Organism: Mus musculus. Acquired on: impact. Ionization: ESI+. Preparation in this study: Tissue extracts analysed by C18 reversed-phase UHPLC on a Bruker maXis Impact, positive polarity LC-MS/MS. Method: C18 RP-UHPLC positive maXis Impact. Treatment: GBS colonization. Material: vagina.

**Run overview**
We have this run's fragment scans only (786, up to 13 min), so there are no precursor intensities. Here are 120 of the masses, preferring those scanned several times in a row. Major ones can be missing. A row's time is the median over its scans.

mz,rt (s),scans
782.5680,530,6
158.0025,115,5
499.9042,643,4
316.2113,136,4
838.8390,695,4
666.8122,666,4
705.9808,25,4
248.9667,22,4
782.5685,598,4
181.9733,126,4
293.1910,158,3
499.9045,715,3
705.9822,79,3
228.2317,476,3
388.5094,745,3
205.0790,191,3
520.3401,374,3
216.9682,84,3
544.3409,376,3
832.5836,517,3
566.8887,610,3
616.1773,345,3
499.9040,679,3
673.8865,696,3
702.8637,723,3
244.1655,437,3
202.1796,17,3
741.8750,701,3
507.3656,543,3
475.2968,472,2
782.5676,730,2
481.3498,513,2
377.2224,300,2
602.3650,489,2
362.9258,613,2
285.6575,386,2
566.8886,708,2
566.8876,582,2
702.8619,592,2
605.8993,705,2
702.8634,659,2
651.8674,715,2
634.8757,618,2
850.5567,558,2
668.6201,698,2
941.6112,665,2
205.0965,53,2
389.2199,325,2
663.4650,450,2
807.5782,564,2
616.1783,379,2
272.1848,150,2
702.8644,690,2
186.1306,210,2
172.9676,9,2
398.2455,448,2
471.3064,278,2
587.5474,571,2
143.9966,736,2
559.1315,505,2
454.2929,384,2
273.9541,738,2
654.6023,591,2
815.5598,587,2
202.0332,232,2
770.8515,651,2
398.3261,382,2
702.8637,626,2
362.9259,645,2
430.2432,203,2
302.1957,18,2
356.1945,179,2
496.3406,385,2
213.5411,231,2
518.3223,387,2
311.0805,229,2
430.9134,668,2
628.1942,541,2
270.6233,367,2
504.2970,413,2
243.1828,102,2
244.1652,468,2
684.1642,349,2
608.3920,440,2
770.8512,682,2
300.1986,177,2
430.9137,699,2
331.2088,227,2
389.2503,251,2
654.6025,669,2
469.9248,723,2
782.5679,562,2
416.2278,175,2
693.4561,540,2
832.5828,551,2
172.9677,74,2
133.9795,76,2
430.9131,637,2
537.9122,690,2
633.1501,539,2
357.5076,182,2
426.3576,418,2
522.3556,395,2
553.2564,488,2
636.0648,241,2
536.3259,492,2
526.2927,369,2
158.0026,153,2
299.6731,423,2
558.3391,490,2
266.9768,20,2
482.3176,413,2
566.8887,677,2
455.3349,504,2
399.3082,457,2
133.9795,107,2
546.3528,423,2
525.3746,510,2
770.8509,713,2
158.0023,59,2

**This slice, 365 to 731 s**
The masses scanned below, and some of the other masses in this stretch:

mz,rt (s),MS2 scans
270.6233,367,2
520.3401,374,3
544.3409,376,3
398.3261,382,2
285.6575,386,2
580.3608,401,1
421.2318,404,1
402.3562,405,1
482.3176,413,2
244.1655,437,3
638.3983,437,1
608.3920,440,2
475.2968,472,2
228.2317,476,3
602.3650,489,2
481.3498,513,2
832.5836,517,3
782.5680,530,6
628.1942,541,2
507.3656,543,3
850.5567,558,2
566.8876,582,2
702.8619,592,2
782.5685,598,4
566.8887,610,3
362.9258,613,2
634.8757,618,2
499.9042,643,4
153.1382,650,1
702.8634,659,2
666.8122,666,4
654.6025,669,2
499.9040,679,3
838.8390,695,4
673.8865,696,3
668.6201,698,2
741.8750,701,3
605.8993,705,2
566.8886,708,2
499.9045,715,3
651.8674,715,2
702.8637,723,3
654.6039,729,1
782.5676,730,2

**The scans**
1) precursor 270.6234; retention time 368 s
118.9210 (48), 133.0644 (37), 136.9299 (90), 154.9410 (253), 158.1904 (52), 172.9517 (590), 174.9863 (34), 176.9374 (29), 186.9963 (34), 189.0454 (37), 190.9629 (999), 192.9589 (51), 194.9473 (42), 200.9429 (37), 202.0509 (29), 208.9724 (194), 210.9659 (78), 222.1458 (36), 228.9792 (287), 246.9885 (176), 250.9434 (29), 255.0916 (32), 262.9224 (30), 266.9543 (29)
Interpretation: Likely inorganic or metal-containing ion.

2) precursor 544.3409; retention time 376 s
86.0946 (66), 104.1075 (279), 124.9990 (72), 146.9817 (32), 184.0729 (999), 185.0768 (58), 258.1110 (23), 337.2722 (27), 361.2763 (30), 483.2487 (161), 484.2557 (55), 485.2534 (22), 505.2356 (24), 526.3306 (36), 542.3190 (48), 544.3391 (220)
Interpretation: Likely the lipid LPC 20:4 (C28H50NO7P, [M+H]+).
Peak assignments:
- 544.3391 = C28H51NO7P+ precursor
- 184.0729 = C5H15NO4P+
- 124.9990 = C2H6O4P+
- 104.1075 = C5H14NO+

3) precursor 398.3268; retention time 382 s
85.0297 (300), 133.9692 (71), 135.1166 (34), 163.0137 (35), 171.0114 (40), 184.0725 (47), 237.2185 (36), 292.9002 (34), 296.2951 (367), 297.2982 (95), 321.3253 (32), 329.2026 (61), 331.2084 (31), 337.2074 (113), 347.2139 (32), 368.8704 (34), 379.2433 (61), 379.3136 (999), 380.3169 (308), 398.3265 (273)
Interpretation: Tentative composition C23H44NO4+.

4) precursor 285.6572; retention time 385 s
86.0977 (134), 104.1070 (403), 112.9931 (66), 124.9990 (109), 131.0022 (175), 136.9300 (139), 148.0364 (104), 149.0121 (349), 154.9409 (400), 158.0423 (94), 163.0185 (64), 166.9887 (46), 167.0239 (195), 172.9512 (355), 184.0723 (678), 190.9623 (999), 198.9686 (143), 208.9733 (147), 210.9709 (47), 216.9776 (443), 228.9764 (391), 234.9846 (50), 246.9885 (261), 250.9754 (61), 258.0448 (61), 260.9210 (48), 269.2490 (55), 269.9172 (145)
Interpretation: Likely inorganic or metal-containing ion. This scan alone may not settle the call.

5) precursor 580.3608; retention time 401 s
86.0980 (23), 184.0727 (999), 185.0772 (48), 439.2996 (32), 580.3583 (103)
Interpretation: Ion C28H55NO9P+, likely [M+H]+ of C28H54NO9P; structure open. Class: Glycerophospholipids.
Peak assignments:
- 580.3583 = C28H55NO9P+ precursor
- 184.0727 = C5H15NO4P+

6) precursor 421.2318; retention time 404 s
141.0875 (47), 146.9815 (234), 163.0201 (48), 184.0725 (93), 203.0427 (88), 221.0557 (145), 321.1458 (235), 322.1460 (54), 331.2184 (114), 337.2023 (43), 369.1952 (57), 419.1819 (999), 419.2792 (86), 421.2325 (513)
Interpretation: The ion is C18H39NaO7P+.

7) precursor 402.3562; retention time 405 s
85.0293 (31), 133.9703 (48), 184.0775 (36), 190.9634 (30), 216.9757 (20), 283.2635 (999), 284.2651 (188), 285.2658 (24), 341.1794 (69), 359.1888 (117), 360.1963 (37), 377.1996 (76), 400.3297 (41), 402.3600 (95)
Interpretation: [M]+ of C23H48NO4; a weak lead is 2-hexadecanoyloxyethyl-bis(2-hydroxyethyl)-methylazanium, CCCCCCCCCCCCCCCC(=O)OCC[N+](C)(CCO)CCO or something close to it. This scan alone may not settle the call.
Peak assignments:
- 402.3600 = C23H48NO4+ precursor
- 283.2635 = C18H35O2+

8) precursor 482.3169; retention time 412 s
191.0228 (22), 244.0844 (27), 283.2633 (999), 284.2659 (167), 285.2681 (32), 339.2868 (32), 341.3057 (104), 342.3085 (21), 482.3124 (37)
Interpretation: Tentative composition C23H47NO7P+. The selected precursor is its M+2 isotope peak.

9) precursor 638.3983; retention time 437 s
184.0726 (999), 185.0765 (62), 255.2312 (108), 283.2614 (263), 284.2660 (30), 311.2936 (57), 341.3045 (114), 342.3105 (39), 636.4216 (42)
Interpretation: A weak lead: PC 23:1;O2, C31H60NO10P, [M+H]+.
Peak assignments:
- 341.3045 = C21H41O3+
- 311.2936 = C20H39O2+
- 283.2614 = C18H35O2+
- 255.2312 = C16H31O2+
- 184.0726 = C5H15NO4P+

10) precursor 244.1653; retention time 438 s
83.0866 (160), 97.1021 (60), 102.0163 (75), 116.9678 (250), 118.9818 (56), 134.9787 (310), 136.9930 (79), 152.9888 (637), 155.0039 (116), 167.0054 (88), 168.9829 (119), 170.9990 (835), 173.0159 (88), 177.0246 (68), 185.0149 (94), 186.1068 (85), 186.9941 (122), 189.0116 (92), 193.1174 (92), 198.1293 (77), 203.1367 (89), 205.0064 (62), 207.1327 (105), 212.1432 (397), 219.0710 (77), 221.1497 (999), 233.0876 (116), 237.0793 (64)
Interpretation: Unassigned.

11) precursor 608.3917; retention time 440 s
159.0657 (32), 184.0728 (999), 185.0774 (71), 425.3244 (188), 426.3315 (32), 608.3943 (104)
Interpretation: A weak lead: PC 22:1;O, C30H58NO9P, [M+H]+.
Peak assignments:
- 608.3943 = C30H59NO9P+ precursor
- 425.3244 = C25H45O5+
- 184.0728 = C5H15NO4P+

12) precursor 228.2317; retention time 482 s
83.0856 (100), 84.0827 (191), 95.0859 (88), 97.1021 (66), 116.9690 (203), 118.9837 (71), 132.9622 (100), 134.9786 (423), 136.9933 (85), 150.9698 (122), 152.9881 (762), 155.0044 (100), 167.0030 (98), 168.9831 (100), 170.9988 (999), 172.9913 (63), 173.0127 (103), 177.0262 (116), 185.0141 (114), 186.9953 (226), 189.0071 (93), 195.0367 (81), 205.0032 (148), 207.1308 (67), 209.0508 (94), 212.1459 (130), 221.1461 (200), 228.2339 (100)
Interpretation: Tentative composition C14H30NO+. This spectrum alone may not be enough to confirm it. Much of the strong signal is not assigned to this ion.

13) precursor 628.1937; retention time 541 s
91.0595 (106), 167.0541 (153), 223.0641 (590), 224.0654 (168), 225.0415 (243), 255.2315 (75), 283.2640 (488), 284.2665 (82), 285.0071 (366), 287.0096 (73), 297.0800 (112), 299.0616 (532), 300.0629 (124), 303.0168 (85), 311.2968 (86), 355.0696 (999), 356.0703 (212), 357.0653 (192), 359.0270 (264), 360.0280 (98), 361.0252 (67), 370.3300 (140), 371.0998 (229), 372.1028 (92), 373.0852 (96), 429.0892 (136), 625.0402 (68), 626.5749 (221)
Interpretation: Likely siloxane background ion.

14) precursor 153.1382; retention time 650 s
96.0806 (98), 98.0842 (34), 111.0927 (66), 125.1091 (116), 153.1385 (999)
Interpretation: The ion is C9H17N2+. Class: Azepanes.
Peak assignments:
- 153.1385 = C9H17N2+ precursor
- 111.0927 = C6H11N2+ (loss of C3H6)
- 96.0806 = C6H10N+ (loss of C3H7N)

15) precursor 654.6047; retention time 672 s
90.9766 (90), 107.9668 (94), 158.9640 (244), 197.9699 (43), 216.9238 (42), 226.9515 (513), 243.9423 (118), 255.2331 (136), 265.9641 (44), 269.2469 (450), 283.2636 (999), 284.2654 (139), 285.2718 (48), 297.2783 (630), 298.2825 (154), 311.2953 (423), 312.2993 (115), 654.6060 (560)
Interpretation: Tentative composition C40H80NO5+. Class: Fatty Acyls. This scan alone may not settle the call.
Peak assignments:
- 654.6060 = C40H80NO5+ precursor
- 311.2953 = C20H39O2+
- 297.2783 = C19H37O2+
- 283.2636 = C18H35O2+
- 269.2469 = C17H33O2+
- 255.2331 = C16H31O2+

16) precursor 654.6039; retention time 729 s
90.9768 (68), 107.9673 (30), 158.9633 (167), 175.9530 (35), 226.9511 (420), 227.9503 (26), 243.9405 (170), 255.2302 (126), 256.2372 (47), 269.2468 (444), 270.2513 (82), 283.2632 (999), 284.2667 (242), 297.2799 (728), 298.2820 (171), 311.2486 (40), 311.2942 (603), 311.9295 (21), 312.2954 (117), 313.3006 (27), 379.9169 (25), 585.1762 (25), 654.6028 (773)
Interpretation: Tentative composition C40H80NO5+. Class: Fatty Acyls. This scan alone may not settle the call.
Peak assignments:
- 654.6028 = C40H80NO5+ precursor
- 311.2942 = C20H39O2+
- 297.2799 = C19H37O2+
- 283.2632 = C18H35O2+
- 269.2468 = C17H33O2+
- 255.2302 = C16H31O2+

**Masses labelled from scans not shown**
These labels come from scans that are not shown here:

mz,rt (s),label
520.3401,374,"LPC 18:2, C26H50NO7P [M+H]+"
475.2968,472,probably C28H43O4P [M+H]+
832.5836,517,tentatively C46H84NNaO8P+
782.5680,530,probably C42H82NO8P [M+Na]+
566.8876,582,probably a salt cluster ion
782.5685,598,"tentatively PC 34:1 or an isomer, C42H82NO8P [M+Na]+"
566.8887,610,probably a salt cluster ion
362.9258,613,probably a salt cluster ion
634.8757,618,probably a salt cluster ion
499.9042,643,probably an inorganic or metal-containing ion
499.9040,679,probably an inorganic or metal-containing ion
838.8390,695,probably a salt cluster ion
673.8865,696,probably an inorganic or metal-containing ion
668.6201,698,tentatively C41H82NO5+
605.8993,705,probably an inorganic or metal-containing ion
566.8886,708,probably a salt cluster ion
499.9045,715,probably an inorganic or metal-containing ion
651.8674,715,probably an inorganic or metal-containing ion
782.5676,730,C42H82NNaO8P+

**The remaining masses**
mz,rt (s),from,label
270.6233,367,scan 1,probably an inorganic or metal-containing ion
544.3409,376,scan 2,"likely LPC 20:4, C28H50NO7P [M+H]+"
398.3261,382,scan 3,tentatively C23H44NO4+
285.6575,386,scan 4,probably an inorganic or metal-containing ion
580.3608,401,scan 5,probably C28H54NO9P [M+H]+
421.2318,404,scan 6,probably C18H39NaO7P+
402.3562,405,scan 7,"tentatively 2-hexadecanoyloxyethyl-bis(2-hydroxyethyl)-methylazanium or an isomer, C23H48NO4 [M]+, usually a lab contaminant"
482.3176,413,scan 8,perhaps an isotope peak of C23H47NO7P+
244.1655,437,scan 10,not assigned
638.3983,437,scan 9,"tentatively PC 23:1;O2, C31H60NO10P [M+H]+"
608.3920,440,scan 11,"tentatively PC 22:1;O, C30H58NO9P [M+H]+"
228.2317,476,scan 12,tentatively C14H30NO+ (the spectrum may be mixed)
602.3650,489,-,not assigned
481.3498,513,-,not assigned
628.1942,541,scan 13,probably a siloxane background ion
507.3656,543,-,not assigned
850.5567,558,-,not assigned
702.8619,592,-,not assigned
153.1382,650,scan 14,C9H17N2+
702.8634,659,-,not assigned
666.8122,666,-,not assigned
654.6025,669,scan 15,tentatively C40H80NO5+
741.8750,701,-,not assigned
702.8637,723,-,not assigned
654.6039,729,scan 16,tentatively C40H80NO5+